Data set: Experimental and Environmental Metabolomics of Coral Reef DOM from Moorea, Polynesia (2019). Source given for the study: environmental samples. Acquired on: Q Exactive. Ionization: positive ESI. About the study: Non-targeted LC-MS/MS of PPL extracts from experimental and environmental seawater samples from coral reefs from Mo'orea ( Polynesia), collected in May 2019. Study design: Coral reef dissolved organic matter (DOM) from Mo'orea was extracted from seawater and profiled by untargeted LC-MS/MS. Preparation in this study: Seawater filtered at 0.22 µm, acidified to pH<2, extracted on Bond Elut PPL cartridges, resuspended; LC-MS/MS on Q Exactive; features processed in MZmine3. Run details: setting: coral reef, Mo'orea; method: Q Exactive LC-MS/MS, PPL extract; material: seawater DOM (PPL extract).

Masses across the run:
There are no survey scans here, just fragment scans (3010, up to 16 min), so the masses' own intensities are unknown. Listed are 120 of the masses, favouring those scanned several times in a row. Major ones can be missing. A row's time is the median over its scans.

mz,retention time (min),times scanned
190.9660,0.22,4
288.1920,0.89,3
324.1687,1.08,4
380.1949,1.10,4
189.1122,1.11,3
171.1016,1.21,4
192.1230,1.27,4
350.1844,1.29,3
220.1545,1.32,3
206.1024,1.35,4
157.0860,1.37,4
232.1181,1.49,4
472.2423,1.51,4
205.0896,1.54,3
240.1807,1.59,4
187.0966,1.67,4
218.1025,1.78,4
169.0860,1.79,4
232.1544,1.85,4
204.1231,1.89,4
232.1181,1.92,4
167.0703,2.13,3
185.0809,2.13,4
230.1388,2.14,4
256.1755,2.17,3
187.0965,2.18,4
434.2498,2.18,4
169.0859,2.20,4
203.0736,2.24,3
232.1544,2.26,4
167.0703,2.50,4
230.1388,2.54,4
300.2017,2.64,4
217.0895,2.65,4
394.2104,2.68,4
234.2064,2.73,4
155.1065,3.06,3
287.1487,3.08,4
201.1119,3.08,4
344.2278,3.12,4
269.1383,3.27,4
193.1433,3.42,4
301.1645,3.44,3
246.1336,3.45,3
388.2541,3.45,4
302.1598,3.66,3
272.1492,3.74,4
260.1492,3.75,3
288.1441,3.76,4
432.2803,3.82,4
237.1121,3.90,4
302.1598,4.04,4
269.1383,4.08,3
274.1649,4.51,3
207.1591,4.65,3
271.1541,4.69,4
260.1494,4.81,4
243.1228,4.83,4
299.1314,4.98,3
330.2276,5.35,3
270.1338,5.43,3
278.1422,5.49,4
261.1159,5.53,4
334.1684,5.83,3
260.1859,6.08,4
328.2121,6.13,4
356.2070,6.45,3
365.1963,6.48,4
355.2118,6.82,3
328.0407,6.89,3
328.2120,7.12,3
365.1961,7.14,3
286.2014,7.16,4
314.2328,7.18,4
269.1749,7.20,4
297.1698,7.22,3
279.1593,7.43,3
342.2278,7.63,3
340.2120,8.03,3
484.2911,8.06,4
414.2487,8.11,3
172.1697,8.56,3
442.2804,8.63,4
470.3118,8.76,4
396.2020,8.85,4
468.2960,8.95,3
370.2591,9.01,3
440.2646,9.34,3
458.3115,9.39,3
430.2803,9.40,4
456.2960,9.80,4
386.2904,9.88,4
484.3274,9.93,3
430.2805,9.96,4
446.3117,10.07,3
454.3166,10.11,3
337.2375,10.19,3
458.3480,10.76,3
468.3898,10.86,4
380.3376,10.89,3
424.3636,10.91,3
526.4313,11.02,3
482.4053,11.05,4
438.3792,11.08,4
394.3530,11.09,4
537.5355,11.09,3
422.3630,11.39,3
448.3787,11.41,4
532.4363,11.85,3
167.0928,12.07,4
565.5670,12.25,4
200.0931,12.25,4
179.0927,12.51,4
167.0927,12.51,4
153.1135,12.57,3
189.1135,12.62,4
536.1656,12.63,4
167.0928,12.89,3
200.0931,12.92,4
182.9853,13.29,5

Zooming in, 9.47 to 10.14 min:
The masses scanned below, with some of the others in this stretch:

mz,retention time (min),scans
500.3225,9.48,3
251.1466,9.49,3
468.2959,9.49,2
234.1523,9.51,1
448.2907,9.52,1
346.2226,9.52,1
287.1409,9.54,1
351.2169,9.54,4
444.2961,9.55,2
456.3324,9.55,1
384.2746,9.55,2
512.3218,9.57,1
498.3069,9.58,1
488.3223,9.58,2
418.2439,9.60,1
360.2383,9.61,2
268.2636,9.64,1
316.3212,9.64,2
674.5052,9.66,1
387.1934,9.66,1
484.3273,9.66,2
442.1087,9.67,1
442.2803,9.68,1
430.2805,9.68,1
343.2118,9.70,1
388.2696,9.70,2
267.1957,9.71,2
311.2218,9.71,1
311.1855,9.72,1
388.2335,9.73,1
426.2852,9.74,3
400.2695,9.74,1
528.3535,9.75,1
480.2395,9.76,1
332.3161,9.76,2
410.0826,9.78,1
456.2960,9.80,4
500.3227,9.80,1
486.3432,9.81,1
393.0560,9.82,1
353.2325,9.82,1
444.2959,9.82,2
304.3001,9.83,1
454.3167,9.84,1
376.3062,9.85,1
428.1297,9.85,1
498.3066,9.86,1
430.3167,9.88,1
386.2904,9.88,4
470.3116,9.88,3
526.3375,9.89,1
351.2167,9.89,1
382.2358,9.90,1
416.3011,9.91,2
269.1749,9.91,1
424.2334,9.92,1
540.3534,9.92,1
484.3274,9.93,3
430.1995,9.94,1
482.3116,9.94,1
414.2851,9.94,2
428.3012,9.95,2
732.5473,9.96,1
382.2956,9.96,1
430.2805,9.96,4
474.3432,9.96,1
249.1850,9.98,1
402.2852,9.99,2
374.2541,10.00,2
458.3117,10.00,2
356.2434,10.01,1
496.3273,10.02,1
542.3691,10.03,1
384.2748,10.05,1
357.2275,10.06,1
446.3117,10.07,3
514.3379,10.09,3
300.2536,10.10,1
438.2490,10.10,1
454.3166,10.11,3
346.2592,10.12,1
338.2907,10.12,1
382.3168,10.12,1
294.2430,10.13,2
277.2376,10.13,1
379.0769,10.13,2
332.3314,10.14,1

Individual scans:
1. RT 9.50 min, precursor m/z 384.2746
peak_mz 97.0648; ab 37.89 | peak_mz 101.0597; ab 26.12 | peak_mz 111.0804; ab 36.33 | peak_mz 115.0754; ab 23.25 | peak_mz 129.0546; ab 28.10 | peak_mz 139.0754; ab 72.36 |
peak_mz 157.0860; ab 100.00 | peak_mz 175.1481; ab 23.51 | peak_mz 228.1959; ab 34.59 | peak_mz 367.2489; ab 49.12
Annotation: Peaks explained: 367.2489 C21H35O5+, 157.0860 C8H13O3+, 139.0754 C8H11O2+, 97.0648 C6H9O+. Ion formula C21H38NO5+; adduct and structure open. Confidence 0.97.

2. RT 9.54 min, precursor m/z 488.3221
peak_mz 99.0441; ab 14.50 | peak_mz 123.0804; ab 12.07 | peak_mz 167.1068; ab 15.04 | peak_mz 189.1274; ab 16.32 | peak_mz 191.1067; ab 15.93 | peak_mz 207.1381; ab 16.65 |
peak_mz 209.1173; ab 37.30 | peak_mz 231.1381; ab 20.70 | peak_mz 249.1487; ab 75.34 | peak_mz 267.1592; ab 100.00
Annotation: Peaks explained: 267.1592 C15H23O4+, 249.1487 C15H21O3+, 209.1173 C12H17O3+. C25H46NO8+; most likely C25H42O8 as [M+NH4]+. No structure assigned. Confidence 0.93.

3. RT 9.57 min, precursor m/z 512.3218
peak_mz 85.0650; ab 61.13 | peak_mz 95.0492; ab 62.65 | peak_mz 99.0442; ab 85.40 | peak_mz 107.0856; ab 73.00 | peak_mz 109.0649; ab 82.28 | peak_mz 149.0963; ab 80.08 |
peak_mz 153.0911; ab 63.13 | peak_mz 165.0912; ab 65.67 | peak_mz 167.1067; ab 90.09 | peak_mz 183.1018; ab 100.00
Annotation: Fragment formulas: 183.1018 C10H15O3+, 109.0649 C7H9O+, 99.0442 C5H7O2+. C27H46NO8+; most likely C27H42O8 as [M+NH4]+. No structure assigned. Confidence 0.92.

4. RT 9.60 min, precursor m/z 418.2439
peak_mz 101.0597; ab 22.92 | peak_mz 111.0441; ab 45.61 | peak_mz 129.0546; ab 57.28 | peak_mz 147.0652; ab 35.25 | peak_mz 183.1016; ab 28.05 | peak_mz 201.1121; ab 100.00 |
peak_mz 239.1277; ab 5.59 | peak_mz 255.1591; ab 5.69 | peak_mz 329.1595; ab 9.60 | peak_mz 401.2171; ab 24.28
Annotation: Fragment formulas: 401.2171 C20H33O8+, 201.1121 C10H17O4+, 183.1016 C10H15O3+, 147.0652 C6H11O4+, 129.0546 C6H9O3+, 111.0441 C6H7O2+. [M+NH4]+ of C20H32O8. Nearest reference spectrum (AA-BD)2 cylic, O=C1CCCCC(=O)OCCCCOC(=O)CCCCC(=O)OCCCCO1; the fit is partial, so an isomer is as likely.

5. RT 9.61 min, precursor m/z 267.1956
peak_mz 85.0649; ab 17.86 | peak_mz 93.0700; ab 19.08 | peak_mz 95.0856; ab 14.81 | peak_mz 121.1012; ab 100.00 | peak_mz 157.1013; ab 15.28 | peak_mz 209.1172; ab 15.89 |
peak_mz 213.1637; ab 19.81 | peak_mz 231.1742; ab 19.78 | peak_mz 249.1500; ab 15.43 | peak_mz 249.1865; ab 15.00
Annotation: Peaks explained: 231.1742 C16H23O+, 213.1637 C16H21+, 93.0700 C7H9+, 85.0649 C5H9O+. Ion formula C16H27O3+; adduct and structure open. Confidence 1.00.

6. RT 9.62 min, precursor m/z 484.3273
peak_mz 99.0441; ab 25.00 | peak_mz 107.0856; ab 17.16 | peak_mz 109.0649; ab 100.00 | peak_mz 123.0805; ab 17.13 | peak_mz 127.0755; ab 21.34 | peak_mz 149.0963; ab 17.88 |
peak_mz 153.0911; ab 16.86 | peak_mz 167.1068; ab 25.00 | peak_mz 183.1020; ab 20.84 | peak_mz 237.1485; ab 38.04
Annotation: Assigned ions: 237.1485 C14H21O3+, 127.0755 C7H11O2+, 109.0649 C7H9O+, 99.0441 C5H7O2+. Ion formula C26H46NO7+; adduct and structure open. Confidence 0.97.

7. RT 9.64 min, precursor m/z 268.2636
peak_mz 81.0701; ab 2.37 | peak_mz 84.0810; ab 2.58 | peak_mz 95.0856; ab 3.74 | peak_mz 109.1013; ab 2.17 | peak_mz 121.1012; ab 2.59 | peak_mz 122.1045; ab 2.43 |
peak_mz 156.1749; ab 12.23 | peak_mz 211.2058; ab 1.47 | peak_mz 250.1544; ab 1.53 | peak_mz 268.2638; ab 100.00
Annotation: Fragment formulas: 211.2058 C14H27O+, 156.1749 C10H22N+, 109.1013 C8H13+, 95.0856 C7H11+, 84.0810 C5H10N+, 81.0701 C6H9+. Ion formula C17H34NO+; adduct and structure open. Confidence 1.00.

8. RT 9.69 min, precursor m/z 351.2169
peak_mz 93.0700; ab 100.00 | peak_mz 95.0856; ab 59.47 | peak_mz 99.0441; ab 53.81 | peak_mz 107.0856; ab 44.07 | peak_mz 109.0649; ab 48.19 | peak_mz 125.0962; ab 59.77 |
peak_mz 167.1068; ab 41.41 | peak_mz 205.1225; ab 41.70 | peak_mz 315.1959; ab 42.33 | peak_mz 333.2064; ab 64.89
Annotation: Fragments: 333.2064 C20H29O4+, 125.0962 C8H13O+, 95.0856 C7H11+, 93.0700 C7H9+. Ion formula C20H31O5+; adduct and structure open. Confidence 0.95.

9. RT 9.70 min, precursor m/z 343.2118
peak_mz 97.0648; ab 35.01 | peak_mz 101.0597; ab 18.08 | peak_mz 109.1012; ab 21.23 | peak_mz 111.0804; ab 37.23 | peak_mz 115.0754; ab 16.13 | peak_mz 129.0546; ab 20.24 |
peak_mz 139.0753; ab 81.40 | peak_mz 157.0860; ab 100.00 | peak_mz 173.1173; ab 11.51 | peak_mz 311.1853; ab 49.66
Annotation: Fragments: 157.0860 C8H13O3+, 139.0753 C8H11O2+. Ion formula C18H31O6+; adduct and structure open. Confidence 0.99.

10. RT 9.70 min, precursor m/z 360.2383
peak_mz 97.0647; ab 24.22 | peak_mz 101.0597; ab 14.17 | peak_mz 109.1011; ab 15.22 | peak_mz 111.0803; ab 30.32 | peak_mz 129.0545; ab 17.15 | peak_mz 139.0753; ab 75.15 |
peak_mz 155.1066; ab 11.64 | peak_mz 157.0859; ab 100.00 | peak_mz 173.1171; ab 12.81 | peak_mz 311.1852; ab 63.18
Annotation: Fragment formulas: 311.1852 C17H27O5+, 157.0859 C8H13O3+, 139.0753 C8H11O2+, 111.0803 C7H11O+. Ion formula C18H34NO6+; adduct and structure open. Confidence 1.00.

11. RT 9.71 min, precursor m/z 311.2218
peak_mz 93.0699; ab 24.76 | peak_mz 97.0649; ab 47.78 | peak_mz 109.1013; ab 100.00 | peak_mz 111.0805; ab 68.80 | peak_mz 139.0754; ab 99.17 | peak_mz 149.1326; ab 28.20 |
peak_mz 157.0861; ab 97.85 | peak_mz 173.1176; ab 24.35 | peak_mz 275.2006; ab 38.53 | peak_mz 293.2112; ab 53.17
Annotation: Ion formula C18H31O4+; adduct and structure open. Confidence 1.00.

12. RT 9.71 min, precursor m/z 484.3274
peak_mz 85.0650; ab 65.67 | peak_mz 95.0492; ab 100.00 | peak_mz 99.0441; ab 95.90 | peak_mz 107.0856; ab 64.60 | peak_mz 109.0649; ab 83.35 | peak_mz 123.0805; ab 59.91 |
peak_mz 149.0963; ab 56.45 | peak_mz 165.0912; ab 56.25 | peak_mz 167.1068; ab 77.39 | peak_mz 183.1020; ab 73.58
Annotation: Peaks explained: 183.1020 C10H15O3+, 109.0649 C7H9O+, 99.0441 C5H7O2+, 95.0492 C6H7O+. Ion formula C26H46NO7+; adduct and structure open. Confidence 0.97.

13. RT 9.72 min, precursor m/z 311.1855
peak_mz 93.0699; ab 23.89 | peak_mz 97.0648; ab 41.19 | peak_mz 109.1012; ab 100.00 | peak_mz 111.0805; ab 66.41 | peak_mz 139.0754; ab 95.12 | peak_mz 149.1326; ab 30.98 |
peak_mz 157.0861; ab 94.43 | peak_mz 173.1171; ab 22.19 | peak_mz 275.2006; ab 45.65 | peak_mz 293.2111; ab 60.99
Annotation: Fragments: 157.0861 C8H13O3+, 139.0754 C8H11O2+, 111.0805 C7H11O+, 109.1012 C8H13+. Ion formula C17H27O5+; adduct and structure open. Confidence 0.99.

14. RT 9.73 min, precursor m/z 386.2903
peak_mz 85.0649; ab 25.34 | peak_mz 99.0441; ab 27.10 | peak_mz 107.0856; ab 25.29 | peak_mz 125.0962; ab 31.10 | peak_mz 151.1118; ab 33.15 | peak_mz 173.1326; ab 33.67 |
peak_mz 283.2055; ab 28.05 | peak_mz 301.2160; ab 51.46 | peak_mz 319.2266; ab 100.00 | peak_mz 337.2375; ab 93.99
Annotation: Assigned ions: 337.2375 C20H33O4+, 319.2266 C20H31O3+, 301.2160 C20H29O2+, 173.1326 C13H17+, 151.1118 C10H15O+, 125.0962 C8H13O+. C21H40NO5+; most likely C21H36O5 as [M+NH4]+. No structure assigned. Confidence 0.98.

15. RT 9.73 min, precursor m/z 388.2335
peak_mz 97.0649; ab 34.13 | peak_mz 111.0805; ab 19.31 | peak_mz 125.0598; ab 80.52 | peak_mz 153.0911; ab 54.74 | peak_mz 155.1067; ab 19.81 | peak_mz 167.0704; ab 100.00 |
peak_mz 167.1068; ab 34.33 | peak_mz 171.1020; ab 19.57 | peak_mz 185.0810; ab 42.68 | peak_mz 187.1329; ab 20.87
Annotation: Peaks explained: 187.1329 C10H19O3+, 185.0810 C9H13O4+, 167.0704 C9H11O3+, 155.1067 C9H15O2+, 153.0911 C9H13O2+, 97.0649 C6H9O+. C19H34NO7+; most likely C19H30O7 as [M+NH4]+. No structure assigned. Confidence 0.95.

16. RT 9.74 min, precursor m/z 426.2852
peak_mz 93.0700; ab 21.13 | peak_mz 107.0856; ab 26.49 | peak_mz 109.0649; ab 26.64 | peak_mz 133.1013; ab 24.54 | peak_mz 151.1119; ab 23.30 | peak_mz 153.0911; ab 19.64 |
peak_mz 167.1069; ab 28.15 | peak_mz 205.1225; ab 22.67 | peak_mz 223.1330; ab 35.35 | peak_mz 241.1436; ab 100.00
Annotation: C23H40NO6+; most likely C23H36O6 as [M+NH4]+. No structure assigned. Confidence 0.94.

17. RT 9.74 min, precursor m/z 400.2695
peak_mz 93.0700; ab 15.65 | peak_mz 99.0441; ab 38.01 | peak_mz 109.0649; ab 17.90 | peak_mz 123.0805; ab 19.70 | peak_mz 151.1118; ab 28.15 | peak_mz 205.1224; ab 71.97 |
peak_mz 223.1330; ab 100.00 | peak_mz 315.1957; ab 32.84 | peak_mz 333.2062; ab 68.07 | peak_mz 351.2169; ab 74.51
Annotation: Assigned ions: 351.2169 C20H31O5+, 333.2062 C20H29O4+, 315.1957 C20H27O3+, 223.1330 C13H19O3+, 205.1224 C13H17O2+, 99.0441 C5H7O2+. Ion formula C21H38NO6+; adduct and structure open. Confidence 0.97.

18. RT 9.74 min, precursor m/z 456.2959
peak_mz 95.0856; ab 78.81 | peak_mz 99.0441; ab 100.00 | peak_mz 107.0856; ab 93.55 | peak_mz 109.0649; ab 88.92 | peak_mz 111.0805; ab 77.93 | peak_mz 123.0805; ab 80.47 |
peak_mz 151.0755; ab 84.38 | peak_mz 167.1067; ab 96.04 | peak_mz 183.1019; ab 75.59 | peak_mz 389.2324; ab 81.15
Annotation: Fragment formulas: 107.0856 C8H11+, 99.0441 C5H7O2+. Ion formula C24H42NO7+; adduct and structure open. Confidence 0.91.

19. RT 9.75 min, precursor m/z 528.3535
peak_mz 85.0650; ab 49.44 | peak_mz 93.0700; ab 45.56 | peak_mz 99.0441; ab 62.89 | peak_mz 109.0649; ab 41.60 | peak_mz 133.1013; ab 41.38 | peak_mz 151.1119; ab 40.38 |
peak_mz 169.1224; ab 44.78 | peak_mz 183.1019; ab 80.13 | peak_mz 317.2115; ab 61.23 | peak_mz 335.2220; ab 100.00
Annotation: Fragment formulas: 335.2220 C20H31O4+, 183.1019 C10H15O3+, 99.0441 C5H7O2+. C28H50NO8+; most likely C28H46O8 as [M+NH4]+. No structure assigned. Confidence 0.97.

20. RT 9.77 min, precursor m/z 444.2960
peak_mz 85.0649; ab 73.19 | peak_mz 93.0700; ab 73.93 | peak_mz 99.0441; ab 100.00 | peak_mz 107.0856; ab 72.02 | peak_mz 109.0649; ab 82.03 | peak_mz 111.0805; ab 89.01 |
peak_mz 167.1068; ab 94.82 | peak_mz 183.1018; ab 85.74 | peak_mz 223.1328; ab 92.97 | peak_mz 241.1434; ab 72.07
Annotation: Assigned ions: 223.1328 C13H19O3+, 111.0805 C7H11O+, 99.0441 C5H7O2+. Ion formula probably C23H42NO7+. Confidence 0.82.

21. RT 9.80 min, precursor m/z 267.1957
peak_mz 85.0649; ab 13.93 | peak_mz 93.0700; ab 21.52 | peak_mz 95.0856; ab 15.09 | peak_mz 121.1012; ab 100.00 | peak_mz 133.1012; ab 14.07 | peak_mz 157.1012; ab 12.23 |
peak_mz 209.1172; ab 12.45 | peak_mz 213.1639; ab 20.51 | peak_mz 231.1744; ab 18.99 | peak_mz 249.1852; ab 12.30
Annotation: Assigned ions: 231.1744 C16H23O+, 213.1639 C16H21+, 95.0856 C7H11+, 93.0700 C7H9+. Ion formula C16H27O3+; adduct and structure open. Confidence 1.00.

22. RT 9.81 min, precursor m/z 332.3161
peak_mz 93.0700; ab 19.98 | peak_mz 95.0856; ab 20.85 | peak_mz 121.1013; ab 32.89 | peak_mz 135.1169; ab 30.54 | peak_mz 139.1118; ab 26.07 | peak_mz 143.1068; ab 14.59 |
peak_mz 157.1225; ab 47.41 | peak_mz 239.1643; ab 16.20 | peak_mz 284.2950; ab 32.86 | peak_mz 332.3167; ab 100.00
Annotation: Ion formula C19H42NO3+; adduct and structure open. Another ion of the same compound would help confirm this. Confidence 0.98.

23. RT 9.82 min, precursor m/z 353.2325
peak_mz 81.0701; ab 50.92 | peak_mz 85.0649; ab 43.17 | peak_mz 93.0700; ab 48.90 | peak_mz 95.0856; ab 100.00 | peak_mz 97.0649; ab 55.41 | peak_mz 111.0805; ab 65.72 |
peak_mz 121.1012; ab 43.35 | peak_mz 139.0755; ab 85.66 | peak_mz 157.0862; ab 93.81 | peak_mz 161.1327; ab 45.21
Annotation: Assigned ions: 139.0755 C8H11O2+, 95.0856 C7H11+. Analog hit: FA 18:2;O3 | [M+H-H2O]+ | delta +42.0106 | +C2H2O. (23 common, 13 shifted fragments) That gives C20H33O5+. The link is tentative.

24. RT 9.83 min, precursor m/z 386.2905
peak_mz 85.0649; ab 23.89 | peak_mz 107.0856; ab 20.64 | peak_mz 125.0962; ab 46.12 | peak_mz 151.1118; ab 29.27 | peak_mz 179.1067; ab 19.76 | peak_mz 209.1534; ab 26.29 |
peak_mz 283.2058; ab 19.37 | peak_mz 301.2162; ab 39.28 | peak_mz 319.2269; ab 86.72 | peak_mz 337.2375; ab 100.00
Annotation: Fragments: 337.2375 C20H33O4+, 319.2269 C20H31O3+, 125.0962 C8H13O+. Ion formula C21H40NO5+; adduct and structure open. Confidence 0.99.

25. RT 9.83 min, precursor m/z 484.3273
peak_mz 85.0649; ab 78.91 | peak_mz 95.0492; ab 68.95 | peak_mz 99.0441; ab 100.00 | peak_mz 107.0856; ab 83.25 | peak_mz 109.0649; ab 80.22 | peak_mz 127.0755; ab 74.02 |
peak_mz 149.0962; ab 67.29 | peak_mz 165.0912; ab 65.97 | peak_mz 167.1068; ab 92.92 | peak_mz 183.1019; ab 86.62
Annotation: Fragment formulas: 183.1019 C10H15O3+, 107.0856 C8H11+, 99.0441 C5H7O2+. C26H46NO7+; most likely C26H42O7 as [M+NH4]+. No structure assigned. Confidence 0.94.

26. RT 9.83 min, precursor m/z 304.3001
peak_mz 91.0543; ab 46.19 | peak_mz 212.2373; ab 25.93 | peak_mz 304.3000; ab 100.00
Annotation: Fragment formulas: 212.2373 C14H30N+, 91.0543 C7H7+. Ion formula C21H38N+; adduct and structure open. Confidence 1.00.

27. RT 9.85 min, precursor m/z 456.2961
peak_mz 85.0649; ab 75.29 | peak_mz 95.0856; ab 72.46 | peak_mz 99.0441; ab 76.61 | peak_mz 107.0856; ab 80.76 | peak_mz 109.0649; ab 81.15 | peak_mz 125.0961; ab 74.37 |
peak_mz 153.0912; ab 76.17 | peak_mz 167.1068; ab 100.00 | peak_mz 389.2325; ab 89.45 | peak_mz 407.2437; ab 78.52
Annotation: Fragment formulas: 407.2437 C23H35O6+, 389.2325 C23H33O5+, 153.0912 C9H13O2+, 109.0649 C7H9O+, 107.0856 C8H11+, 99.0441 C5H7O2+. C24H42NO7+; most likely C24H38O7 as [M+NH4]+. No structure assigned. Confidence 0.90.

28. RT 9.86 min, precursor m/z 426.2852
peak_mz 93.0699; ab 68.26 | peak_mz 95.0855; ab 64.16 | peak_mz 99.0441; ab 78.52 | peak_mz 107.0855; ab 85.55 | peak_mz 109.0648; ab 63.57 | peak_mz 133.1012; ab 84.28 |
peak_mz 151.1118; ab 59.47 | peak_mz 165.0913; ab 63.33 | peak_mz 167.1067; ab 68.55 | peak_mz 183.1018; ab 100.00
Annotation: Assigned ions: 183.1018 C10H15O3+, 109.0648 C7H9O+, 107.0855 C8H11+, 99.0441 C5H7O2+, 95.0855 C7H11+, 93.0699 C7H9+. Ion formula C23H40NO6+; adduct and structure open. Confidence 0.97.

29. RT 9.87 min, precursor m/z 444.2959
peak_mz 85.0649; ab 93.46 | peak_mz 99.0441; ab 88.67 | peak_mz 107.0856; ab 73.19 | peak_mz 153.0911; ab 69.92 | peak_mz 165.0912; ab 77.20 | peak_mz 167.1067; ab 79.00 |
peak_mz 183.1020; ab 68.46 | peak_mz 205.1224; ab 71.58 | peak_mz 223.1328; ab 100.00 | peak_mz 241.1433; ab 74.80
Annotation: Assigned product ions: 223.1328 C13H19O3+, 85.0649 C5H9O+. Ion formula C23H42NO7+; adduct and structure open. Confidence 0.90.

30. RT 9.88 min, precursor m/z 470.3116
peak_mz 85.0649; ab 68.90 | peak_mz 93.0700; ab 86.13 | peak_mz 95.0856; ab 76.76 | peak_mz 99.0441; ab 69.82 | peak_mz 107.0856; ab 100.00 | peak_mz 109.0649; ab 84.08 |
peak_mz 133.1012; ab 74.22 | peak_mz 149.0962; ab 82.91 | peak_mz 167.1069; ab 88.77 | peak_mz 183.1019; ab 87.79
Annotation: Fragment formulas: 183.1019 C10H15O3+, 107.0856 C8H11+, 93.0700 C7H9+. Ion formula C25H44NO7+; adduct and structure open. Confidence 0.94.

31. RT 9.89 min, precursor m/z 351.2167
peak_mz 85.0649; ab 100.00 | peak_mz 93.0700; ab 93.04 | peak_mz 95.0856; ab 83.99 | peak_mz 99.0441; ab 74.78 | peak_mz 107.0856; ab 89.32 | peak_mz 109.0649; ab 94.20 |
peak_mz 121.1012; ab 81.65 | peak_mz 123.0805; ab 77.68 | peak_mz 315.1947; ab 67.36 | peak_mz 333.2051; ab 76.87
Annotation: Assigned product ions: 109.0649 C7H9O+, 107.0856 C8H11+, 99.0441 C5H7O2+, 95.0856 C7H11+, 93.0700 C7H9+, 85.0649 C5H9O+. Ion formula C20H31O5+; adduct and structure open. Confidence 0.95.

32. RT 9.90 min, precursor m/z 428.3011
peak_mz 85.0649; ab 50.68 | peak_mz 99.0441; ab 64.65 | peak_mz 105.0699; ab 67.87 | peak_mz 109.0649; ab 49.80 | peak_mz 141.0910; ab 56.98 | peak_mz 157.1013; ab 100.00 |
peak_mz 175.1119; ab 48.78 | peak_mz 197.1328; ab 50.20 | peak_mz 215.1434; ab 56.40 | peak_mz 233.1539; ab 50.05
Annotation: Assigned ions: 157.1013 C12H13+, 105.0699 C8H9+. Ion formula probably C23H42NO6+. Confidence 0.64.

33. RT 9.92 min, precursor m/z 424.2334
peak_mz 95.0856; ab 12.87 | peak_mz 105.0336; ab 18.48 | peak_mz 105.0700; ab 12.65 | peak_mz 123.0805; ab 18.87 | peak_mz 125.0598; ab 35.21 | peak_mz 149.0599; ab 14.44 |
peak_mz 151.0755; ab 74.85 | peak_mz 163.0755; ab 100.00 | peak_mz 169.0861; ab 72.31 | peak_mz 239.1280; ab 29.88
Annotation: Fragments: 239.1280 C13H19O4+, 169.0861 C9H13O3+, 163.0755 C10H11O2+, 151.0755 C9H11O2+. C22H34NO7+; most likely C22H30O7 as [M+NH4]+. No structure assigned. Confidence 0.98.

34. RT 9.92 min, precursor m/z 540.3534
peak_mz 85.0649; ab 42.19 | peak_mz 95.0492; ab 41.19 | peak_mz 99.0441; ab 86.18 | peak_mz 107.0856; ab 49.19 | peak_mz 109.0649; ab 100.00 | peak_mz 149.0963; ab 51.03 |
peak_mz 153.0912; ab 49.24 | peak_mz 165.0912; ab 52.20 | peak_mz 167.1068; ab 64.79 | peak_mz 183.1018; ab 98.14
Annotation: Assigned product ions: 183.1018 C10H15O3+, 153.0912 C9H13O2+, 109.0649 C7H9O+, 99.0441 C5H7O2+. C29H50NO8+; most likely C29H46O8 as [M+NH4]+. No structure assigned. Confidence 0.90.

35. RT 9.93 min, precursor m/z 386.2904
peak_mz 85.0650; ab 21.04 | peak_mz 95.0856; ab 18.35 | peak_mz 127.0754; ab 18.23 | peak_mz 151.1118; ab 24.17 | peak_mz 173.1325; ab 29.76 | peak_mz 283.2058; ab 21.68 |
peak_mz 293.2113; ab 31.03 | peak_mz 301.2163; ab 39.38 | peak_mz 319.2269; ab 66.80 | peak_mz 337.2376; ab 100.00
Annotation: Peaks explained: 337.2376 C20H33O4+, 319.2269 C20H31O3+, 301.2163 C20H29O2+, 293.2113 C18H29O3+, 173.1325 C13H17+, 151.1118 C10H15O+. Ion formula C21H40NO5+; adduct and structure open. Confidence 0.99.

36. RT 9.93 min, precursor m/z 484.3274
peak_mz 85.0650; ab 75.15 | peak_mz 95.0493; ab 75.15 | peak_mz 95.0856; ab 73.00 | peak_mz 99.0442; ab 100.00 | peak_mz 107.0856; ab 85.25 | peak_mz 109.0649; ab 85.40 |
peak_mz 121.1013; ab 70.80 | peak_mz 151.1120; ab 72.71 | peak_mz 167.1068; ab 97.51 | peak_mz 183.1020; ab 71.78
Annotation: Fragment formulas: 109.0649 C7H9O+, 99.0442 C5H7O2+. C26H46NO7+; most likely C26H42O7 as [M+NH4]+. No structure assigned. Confidence 0.94.

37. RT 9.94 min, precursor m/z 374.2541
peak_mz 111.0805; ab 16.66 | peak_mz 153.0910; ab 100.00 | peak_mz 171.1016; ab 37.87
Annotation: Assigned product ions: 171.1016 C9H15O3+, 153.0910 C9H13O2+, 111.0805 C7H11O+. Ion formula C19H36NO6+; adduct and structure open. Confidence 0.98.

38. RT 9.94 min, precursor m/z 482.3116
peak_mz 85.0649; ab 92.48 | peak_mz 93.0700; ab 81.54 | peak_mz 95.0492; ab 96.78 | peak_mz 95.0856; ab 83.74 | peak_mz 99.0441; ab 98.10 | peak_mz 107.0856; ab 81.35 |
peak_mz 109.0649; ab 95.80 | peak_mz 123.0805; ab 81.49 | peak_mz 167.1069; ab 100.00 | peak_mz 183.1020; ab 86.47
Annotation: Fragments: 109.0649 C7H9O+, 99.0441 C5H7O2+, 95.0492 C6H7O+, 85.0649 C5H9O+. C26H44NO7+; most likely C26H40O7 as [M+NH4]+. No structure assigned. Confidence 0.91.

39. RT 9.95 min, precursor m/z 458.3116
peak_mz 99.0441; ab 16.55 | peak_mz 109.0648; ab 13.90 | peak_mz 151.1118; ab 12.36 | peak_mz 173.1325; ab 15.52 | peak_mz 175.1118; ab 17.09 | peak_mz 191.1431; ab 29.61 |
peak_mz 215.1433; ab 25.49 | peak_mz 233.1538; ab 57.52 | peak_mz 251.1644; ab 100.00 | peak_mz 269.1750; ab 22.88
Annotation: Fragment formulas: 251.1644 C15H23O3+, 233.1538 C15H21O2+, 215.1433 C15H19O+, 191.1431 C13H19O+. C24H44NO7+; most likely C24H40O7 as [M+NH4]+. No structure assigned. Confidence 0.98. Class: Prenol lipids.

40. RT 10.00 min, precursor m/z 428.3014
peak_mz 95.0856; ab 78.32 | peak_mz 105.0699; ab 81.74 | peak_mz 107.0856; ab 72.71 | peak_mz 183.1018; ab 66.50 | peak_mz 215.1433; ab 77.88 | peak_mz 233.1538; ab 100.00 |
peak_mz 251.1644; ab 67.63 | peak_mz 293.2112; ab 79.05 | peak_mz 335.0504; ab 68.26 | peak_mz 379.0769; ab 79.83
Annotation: C23H42NO6+; most likely C23H38O6 as [M+NH4]+. No structure assigned. Confidence 0.87.

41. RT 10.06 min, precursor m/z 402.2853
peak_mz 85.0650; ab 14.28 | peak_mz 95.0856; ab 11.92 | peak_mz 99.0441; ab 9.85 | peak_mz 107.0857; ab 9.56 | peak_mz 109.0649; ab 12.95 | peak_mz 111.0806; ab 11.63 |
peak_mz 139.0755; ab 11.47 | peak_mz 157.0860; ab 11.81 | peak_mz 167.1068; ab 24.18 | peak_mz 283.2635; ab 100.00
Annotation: Fragment formulas: 283.2635 C18H35O2+, 109.0649 C7H9O+, 95.0856 C7H11+, 85.0650 C5H9O+. C21H40NO6+; most likely C21H36O6 as [M+NH4]+. No structure assigned. Confidence 0.90.
Chance of each structure for C21H36O6 [M+NH4]+: CCCC(=O)CC1CCC(C(C)C(O)C(C)C2CCC(C(C)C(=O)O)O2)O1 (0.07); CCC1C(O)CC2(OC1C)OC(C(C)C=CCCC(=O)O)C(C)C(O)C2C (in silico) (0.05); CCC1C2CC(=O)C(C)CC(O)C3OC(C)(CCC(C(O)O2)C1O)CC3C (0.04); something else (0.84)

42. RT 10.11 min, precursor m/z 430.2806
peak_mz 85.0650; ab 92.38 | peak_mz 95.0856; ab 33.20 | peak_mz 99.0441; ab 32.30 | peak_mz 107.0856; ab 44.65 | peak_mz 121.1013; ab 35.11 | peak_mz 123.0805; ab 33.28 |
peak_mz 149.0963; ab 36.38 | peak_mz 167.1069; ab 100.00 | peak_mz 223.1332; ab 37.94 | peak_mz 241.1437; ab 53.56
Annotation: C22H40NO7+; most likely C22H36O7 as [M+NH4]+. No structure assigned. Confidence 0.88.

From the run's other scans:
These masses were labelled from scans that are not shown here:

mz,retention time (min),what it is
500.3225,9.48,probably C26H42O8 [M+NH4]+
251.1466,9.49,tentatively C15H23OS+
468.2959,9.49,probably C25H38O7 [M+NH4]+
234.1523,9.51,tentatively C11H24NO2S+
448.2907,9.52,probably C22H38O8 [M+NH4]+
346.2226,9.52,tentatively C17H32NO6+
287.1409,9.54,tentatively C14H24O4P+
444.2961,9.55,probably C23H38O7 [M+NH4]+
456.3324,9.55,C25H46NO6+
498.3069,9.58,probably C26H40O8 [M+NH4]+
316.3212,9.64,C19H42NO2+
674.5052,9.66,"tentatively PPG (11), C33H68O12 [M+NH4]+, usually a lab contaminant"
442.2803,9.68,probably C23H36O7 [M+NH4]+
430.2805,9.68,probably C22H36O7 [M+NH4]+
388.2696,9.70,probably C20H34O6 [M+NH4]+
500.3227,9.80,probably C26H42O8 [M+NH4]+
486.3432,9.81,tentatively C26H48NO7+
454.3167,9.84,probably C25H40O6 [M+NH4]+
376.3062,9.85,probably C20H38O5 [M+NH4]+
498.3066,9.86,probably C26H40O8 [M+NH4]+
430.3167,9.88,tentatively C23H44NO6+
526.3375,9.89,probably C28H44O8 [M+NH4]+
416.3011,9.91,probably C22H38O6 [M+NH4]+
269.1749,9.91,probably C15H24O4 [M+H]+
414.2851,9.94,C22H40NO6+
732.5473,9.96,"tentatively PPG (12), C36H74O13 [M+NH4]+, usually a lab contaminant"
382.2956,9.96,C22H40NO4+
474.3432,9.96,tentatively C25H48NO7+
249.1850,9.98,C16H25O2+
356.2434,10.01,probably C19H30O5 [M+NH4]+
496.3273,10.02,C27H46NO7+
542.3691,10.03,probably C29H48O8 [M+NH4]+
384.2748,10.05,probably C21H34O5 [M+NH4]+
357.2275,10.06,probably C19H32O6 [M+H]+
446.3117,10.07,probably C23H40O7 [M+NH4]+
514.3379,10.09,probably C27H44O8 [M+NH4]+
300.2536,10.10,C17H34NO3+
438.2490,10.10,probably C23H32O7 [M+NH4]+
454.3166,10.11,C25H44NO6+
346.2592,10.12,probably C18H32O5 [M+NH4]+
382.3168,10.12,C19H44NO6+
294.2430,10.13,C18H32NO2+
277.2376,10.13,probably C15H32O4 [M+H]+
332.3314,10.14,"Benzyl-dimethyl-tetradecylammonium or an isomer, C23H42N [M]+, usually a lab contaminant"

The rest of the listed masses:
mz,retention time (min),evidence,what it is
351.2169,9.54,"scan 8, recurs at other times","C20H31O5+ (perhaps background, or a peak's tail)"
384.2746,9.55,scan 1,C21H38NO5+
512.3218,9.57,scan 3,probably C27H42O8 [M+NH4]+
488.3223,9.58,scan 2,probably C25H42O8 [M+NH4]+
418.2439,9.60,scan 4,"tentatively (AA-BD)2 cylic or an isomer, C20H32O8 [M+NH4]+, usually a lab contaminant"
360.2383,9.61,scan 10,C18H34NO6+
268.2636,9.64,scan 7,C17H34NO+
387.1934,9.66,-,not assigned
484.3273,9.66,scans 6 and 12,C26H46NO7+
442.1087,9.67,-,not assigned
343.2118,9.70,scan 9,C18H31O6+
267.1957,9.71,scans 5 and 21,C16H27O3+
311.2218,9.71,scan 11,C18H31O4+
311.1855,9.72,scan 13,C17H27O5+
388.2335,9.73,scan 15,probably C19H30O7 [M+NH4]+
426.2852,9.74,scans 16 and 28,probably C23H36O6 [M+NH4]+
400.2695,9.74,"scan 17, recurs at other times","C21H38NO6+ (perhaps background, or a peak's tail)"
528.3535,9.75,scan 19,probably C28H46O8 [M+NH4]+
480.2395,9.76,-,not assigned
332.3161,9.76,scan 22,probably C19H42NO3+
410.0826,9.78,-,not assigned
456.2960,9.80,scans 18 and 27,probably C24H38O7 [M+NH4]+
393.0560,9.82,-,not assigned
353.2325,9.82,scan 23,C20H33O5+
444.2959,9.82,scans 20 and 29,tentatively C23H42NO7+
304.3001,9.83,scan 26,C21H38N+
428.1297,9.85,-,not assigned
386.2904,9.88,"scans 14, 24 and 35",probably C21H36O5 [M+NH4]+
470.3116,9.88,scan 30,C25H44NO7+
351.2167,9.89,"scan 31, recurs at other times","C20H31O5+ (perhaps background, or a peak's tail)"
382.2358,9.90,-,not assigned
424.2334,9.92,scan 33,probably C22H30O7 [M+NH4]+
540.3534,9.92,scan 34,probably C29H46O8 [M+NH4]+
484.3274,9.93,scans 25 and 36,probably C26H42O7 [M+NH4]+
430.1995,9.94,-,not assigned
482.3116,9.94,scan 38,probably C26H40O7 [M+NH4]+
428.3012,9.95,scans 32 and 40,probably C23H38O6 [M+NH4]+
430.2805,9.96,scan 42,probably C22H36O7 [M+NH4]+
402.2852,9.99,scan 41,probably C21H36O6 [M+NH4]+
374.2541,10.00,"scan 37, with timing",probably [M+NH4]+ of the molecule that gives 357.2275 (C19H32O6)
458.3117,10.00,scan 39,probably C24H40O7 [M+NH4]+
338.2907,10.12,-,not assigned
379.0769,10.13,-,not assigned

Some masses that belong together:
- At 10.06 min, 2 masses probably come from one molecule, C19H32O6: 357.2275 [M+H]+ and 374.2541 [M+NH4]+.